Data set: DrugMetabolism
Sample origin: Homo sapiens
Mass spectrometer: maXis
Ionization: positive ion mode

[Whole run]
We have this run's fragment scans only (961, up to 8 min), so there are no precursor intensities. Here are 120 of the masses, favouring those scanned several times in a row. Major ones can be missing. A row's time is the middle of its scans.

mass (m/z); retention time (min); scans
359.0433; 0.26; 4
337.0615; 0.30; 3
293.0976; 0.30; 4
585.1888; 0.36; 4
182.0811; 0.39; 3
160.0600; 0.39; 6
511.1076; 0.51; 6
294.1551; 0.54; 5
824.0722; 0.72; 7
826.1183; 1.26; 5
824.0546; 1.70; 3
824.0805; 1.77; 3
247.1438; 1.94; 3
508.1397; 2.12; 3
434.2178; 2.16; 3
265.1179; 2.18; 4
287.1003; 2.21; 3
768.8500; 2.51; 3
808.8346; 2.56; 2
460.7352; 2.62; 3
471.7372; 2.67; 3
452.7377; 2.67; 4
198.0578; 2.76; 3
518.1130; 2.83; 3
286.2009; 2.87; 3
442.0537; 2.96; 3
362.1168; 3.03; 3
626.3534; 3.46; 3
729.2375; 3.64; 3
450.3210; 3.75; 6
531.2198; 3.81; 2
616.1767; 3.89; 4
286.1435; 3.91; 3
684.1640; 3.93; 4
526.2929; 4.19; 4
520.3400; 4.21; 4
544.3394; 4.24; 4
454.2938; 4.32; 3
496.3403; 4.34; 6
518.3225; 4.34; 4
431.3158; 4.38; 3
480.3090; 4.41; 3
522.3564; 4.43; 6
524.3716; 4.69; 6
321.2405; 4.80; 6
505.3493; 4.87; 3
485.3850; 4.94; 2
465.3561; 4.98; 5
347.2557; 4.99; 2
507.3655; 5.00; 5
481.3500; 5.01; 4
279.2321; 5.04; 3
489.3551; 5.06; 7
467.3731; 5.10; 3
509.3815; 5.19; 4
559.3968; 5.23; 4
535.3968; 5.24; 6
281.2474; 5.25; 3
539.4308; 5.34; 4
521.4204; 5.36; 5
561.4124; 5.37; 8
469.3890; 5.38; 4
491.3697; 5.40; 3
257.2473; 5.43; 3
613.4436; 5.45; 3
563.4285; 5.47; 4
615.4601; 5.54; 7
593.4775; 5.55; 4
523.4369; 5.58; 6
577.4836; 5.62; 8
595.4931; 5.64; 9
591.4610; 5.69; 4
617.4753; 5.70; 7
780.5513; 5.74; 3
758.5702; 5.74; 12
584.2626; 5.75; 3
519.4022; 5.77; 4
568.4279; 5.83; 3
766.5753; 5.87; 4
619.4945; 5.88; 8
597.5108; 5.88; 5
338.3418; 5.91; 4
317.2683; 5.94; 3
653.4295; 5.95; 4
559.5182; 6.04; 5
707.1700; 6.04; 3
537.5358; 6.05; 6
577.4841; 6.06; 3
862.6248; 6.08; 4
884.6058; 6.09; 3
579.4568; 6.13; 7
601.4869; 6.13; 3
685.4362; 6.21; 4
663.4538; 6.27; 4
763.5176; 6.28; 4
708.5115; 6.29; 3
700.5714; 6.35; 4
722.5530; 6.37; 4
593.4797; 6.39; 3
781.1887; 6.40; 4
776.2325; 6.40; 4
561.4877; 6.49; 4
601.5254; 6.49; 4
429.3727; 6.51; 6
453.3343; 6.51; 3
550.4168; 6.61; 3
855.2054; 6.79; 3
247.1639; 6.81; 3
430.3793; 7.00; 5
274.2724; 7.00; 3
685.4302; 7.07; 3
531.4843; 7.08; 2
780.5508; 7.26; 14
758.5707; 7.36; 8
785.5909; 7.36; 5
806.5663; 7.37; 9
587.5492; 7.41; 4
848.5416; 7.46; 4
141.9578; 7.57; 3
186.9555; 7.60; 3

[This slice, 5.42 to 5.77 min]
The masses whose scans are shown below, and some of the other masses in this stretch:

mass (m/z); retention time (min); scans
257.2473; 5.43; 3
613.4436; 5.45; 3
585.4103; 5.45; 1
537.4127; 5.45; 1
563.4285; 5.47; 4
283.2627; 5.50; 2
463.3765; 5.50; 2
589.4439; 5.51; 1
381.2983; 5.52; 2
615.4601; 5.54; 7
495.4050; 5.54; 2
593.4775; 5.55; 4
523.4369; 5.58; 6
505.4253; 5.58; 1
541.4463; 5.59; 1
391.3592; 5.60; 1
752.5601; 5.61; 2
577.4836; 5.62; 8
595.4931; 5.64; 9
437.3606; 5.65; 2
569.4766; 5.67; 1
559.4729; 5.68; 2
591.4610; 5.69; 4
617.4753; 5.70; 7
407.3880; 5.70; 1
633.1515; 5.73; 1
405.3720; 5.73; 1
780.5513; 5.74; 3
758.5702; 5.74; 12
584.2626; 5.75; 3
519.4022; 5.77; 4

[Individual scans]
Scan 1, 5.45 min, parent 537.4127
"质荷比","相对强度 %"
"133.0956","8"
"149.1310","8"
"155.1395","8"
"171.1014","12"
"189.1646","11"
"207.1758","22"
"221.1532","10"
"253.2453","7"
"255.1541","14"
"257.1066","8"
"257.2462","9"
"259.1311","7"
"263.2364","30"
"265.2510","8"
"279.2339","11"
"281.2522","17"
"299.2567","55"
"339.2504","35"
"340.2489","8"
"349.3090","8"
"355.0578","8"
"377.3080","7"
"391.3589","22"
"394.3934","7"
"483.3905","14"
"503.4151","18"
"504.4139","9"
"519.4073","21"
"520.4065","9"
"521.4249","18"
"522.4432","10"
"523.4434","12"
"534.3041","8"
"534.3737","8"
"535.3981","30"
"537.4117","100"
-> Best ion formula, uncertain: C30H58NaO6+. Another ion of the same compound would help confirm this.

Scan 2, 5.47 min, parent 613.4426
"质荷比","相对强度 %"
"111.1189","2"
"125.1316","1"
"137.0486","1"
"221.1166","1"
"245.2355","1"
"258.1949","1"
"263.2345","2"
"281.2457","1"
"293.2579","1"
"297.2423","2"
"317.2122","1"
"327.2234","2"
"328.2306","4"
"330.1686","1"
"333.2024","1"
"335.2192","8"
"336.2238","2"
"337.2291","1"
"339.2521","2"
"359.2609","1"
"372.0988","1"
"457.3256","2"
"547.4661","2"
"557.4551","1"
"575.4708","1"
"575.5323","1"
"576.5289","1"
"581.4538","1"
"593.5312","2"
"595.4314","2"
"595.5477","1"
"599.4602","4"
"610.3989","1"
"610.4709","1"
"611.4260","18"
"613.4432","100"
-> Best ion formula, uncertain: C36H62NaO6+.

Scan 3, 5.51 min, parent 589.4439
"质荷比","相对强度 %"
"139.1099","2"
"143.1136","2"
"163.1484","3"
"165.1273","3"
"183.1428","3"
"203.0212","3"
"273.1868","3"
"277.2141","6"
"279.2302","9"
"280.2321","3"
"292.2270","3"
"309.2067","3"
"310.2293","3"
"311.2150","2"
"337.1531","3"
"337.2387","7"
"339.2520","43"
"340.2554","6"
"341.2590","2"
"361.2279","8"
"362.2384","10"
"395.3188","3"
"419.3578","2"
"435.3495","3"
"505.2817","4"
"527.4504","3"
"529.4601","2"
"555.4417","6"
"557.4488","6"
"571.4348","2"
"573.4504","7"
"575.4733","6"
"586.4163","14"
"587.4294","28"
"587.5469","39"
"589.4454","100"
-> Best ion formula, uncertain: C34H62NaO6+.

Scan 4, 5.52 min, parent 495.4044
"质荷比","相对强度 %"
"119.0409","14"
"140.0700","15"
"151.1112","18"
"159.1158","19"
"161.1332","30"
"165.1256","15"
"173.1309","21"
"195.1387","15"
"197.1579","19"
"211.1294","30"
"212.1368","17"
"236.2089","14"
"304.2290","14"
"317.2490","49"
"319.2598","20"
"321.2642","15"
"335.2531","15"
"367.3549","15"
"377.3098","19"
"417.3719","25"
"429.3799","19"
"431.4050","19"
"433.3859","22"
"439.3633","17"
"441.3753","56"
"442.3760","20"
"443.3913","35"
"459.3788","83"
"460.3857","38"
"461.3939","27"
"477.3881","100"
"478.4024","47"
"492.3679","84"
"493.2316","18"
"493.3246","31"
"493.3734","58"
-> Best ion formula, uncertain: C30H55O5+. Some main peaks are unassigned, so the spectrum may be mixed.

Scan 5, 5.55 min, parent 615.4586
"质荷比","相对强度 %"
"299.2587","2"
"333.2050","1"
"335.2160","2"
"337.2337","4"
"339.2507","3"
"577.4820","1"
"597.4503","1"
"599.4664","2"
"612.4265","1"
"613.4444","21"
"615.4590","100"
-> C36H64NaO6+; most likely C36H64O6 as [M+Na]+. No structure assigned.

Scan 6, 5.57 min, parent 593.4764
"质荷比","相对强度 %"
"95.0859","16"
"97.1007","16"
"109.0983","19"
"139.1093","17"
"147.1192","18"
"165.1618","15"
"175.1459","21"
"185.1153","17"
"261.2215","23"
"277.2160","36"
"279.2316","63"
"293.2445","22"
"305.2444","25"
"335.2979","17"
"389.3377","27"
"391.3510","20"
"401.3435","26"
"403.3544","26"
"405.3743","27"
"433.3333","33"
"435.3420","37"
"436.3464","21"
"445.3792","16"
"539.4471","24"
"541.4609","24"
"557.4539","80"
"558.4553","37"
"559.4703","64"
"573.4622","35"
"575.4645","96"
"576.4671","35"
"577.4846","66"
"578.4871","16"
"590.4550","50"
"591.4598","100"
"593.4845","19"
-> Comes out with scan 5, and together they fit one molecule, C36H64O6, as [M+Na]+ there and [M+H]+ here. The ion is then C36H65O6+.

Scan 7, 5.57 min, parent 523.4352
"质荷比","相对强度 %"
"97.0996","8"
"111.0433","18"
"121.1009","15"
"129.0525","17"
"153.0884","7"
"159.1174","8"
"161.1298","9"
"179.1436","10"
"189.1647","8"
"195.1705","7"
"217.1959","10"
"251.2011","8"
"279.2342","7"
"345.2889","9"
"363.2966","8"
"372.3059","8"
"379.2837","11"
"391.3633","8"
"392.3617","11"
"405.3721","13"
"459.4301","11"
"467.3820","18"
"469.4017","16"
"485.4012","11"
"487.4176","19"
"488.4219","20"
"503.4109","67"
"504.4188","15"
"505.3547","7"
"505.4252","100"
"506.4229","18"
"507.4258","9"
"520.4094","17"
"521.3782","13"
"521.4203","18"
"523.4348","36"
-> Best ion formula, uncertain: C32H59O5+.

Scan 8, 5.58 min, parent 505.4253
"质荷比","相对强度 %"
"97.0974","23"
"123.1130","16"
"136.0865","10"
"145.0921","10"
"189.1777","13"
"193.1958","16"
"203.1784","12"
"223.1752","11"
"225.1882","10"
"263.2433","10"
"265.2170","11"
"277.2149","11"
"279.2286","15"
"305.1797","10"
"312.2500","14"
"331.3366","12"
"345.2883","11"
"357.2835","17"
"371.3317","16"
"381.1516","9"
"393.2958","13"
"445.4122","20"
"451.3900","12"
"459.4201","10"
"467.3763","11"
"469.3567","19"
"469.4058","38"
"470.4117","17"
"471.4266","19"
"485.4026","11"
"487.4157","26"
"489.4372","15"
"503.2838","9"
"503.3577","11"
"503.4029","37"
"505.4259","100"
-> Best ion formula, uncertain: C32H57O4+. A better scan would help confirm this.

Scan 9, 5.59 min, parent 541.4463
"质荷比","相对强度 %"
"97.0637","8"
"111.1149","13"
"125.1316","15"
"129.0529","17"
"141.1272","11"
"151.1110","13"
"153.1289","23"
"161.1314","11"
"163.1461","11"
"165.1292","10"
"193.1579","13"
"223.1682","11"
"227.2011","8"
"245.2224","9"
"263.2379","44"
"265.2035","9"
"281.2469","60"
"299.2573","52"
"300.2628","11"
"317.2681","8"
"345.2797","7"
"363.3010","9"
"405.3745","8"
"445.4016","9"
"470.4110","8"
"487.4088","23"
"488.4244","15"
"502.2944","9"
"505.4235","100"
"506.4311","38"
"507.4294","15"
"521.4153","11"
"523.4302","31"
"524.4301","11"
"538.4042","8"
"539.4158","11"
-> C32H61O6+; most likely C32H60O6 as [M+H]+. No structure assigned. Confidence 0.71.
Annotated peaks:
  506.4311 C32H58O4+•
  505.4235 C32H57O4+
  445.4016 C30H53O2+
  317.2681 C18H37O4+
  299.2573 C18H35O3+
  281.2469 C18H33O2+
  223.1682 C14H23O2+
  193.1579 C13H21O+
  161.1314 C12H17+
  151.1110 C10H15O+
  141.1272 C9H17O+
  125.1316 C9H17+
  97.0637 C6H9O+

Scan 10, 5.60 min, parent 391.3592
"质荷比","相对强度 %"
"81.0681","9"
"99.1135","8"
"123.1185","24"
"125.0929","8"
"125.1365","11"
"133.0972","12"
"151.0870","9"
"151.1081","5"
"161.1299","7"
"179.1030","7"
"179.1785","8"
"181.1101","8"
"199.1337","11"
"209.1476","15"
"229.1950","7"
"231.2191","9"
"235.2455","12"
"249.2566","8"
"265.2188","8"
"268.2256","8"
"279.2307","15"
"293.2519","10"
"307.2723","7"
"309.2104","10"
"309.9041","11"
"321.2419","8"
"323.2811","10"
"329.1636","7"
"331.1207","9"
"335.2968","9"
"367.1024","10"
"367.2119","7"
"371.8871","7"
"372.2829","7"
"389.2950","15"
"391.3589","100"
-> Losses from the precursor: C4H8 to 335.2968. Fragments with one fitting formula: 133.0972 C5H13N2O2+. Formula: undetermined. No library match.

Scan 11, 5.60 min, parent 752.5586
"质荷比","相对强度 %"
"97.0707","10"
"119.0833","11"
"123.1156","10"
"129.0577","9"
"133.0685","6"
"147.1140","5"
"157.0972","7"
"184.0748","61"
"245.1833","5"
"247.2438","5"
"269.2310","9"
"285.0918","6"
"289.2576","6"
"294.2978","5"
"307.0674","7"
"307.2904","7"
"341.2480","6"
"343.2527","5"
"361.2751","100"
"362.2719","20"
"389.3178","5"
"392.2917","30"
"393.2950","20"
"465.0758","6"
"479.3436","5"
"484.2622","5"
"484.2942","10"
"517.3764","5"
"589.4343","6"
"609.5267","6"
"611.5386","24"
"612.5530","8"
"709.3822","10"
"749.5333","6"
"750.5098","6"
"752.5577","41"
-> The ion is C43H79NO7P+. Confidence 0.99. Class: Glycerophospholipids.
Annotated peaks:
  752.5577 C43H79NO7P+ precursor
  611.5386 C41H71O3+
  589.4343 C36H62O4P+
  392.2917 C20H43NO4P+
  361.2751 C26H35N+•
  341.2480 C23H33O2+
  184.0748 C12H10NO+
  123.1156 C9H15+

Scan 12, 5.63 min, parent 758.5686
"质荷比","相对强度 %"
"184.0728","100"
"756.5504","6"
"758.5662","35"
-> Fragments are those of a phosphatidylcholine. Mass fits PC 34:2, C42H80NO8P, as [M+H]+.
Annotated peaks:
  758.5662 C42H81NO8P+ precursor
  184.0728 C5H15NO4P+

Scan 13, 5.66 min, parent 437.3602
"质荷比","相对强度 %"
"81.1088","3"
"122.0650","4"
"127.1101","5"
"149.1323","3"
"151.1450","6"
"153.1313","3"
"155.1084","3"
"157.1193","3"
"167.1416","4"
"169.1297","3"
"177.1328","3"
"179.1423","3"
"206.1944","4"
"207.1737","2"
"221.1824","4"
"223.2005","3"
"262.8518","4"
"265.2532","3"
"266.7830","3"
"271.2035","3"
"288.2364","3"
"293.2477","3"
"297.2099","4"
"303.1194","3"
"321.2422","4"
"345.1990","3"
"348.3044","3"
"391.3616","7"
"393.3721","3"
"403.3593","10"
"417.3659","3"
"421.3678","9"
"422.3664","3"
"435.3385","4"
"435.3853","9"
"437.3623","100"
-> Best ion formula, uncertain: C27H49O4+. A better scan would help confirm this.

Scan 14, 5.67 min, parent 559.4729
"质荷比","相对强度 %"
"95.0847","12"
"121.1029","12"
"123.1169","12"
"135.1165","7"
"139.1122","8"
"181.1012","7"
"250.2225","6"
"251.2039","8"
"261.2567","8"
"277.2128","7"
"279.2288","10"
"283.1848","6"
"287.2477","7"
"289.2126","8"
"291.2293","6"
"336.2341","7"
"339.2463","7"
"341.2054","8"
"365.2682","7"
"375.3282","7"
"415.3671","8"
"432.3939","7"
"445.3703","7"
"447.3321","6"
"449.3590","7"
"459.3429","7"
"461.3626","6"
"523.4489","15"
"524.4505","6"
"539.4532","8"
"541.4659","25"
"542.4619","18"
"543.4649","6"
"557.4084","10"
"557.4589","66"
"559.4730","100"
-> Best ion formula, uncertain: C36H63O4+. A better scan would help confirm this.

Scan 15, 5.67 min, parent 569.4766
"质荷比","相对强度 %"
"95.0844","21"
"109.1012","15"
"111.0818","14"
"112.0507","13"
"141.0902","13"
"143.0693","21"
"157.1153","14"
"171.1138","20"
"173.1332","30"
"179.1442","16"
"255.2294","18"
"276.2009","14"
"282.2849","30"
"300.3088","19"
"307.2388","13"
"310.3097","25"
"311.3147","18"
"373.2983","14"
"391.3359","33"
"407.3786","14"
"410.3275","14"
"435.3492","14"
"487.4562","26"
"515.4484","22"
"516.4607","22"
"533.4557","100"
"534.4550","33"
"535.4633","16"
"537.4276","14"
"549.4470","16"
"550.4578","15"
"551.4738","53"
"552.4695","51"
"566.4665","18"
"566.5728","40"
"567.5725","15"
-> Best ion formula, uncertain: C34H65O6+.

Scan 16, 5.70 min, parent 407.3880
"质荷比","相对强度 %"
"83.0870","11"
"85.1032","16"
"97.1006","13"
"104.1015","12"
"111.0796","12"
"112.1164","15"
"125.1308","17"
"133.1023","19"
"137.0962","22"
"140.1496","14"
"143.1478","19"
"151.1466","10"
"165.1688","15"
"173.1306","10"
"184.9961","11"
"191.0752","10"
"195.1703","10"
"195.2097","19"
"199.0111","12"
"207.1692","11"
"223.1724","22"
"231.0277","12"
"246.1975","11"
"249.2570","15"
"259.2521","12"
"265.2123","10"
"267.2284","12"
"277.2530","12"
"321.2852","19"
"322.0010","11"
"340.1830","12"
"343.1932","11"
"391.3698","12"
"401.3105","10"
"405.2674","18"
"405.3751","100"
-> Fragments with one fitting formula: 137.0962 C9H13O+, 97.1006 C7H13+. Formula: undetermined. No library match.

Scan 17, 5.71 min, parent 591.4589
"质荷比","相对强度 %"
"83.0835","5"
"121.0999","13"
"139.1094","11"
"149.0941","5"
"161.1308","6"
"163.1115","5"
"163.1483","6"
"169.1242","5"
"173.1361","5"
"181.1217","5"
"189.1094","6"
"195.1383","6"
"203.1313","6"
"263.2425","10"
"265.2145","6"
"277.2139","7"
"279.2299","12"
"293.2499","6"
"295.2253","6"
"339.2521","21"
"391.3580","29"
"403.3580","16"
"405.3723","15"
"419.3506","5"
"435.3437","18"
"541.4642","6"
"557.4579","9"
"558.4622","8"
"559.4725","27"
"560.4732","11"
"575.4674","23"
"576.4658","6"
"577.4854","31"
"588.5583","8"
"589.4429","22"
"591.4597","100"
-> Best ion formula, uncertain: C36H63O6+. A better scan would help confirm this.

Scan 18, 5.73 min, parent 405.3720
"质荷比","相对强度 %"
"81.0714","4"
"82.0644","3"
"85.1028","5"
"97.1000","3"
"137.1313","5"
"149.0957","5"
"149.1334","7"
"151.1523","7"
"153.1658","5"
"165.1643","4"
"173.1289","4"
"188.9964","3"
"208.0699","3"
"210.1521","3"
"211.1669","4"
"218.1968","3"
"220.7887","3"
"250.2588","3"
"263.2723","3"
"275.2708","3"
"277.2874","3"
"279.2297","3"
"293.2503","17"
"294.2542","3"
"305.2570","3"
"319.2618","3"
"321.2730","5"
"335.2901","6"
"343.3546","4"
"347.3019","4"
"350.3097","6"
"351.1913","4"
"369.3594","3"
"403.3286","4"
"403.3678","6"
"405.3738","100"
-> Fragments with one fitting formula: 149.0957 C10H13O+, 82.0644 C5H8N+. Formula: undetermined. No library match.

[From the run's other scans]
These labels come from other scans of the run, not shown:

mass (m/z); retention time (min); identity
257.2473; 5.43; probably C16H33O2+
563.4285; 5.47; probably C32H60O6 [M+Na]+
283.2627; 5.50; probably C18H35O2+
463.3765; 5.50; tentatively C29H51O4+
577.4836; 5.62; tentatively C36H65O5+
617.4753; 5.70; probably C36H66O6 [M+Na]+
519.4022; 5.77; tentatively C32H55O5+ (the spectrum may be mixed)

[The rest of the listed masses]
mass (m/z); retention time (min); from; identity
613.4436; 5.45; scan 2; tentatively C36H62NaO6+
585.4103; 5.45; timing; probably [M+2Na-H]+ of the molecule that gives 563.4285 (C32H60O6)
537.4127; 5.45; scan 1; tentatively C30H58NaO6+
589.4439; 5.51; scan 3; tentatively C34H62NaO6+
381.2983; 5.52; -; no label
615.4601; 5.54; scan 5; probably C36H64O6 [M+Na]+
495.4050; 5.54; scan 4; tentatively C30H55O5+ (the spectrum may be mixed)
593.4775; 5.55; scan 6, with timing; probably [M+H]+ of the molecule that gives 615.4601 (C36H64O6)
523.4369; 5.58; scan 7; tentatively C32H59O5+
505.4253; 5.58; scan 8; tentatively C32H57O4+
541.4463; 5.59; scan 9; probably C32H60O6 [M+H]+
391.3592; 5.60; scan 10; no label
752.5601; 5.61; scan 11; C43H79NO7P+
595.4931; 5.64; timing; probably [M+H]+ of the molecule that gives 617.4753 (C36H66O6)
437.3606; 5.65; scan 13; tentatively C27H49O4+
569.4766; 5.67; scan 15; tentatively C34H65O6+
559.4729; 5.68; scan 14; tentatively C36H63O4+
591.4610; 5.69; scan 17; tentatively C36H63O6+
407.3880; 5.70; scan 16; no label
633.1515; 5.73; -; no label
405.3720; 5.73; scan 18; no label
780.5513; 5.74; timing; probably [M+Na]+ of the molecule that gives 758.5702 (PC 34:2)
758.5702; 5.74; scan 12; PC 34:2, C42H80NO8P [M+H]+
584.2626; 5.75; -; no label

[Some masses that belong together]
- At 5.47 min, 2 masses probably come from one molecule, C32H60O6: 563.4285 [M+Na]+ and 585.4103 [M+2Na-H]+.
- At 5.54 min, 2 masses probably come from one molecule, C36H64O6: 615.4601 [M+Na]+ and 593.4775 [M+H]+.
- At 5.70 min, 2 masses probably come from one molecule, C36H66O6: 617.4753 [M+Na]+ and 595.4931 [M+H]+.
- At 5.74 min, 2 masses probably come from one molecule, PC 34:2 (C42H80NO8P): 758.5702 [M+H]+ and 780.5513 [M+Na]+.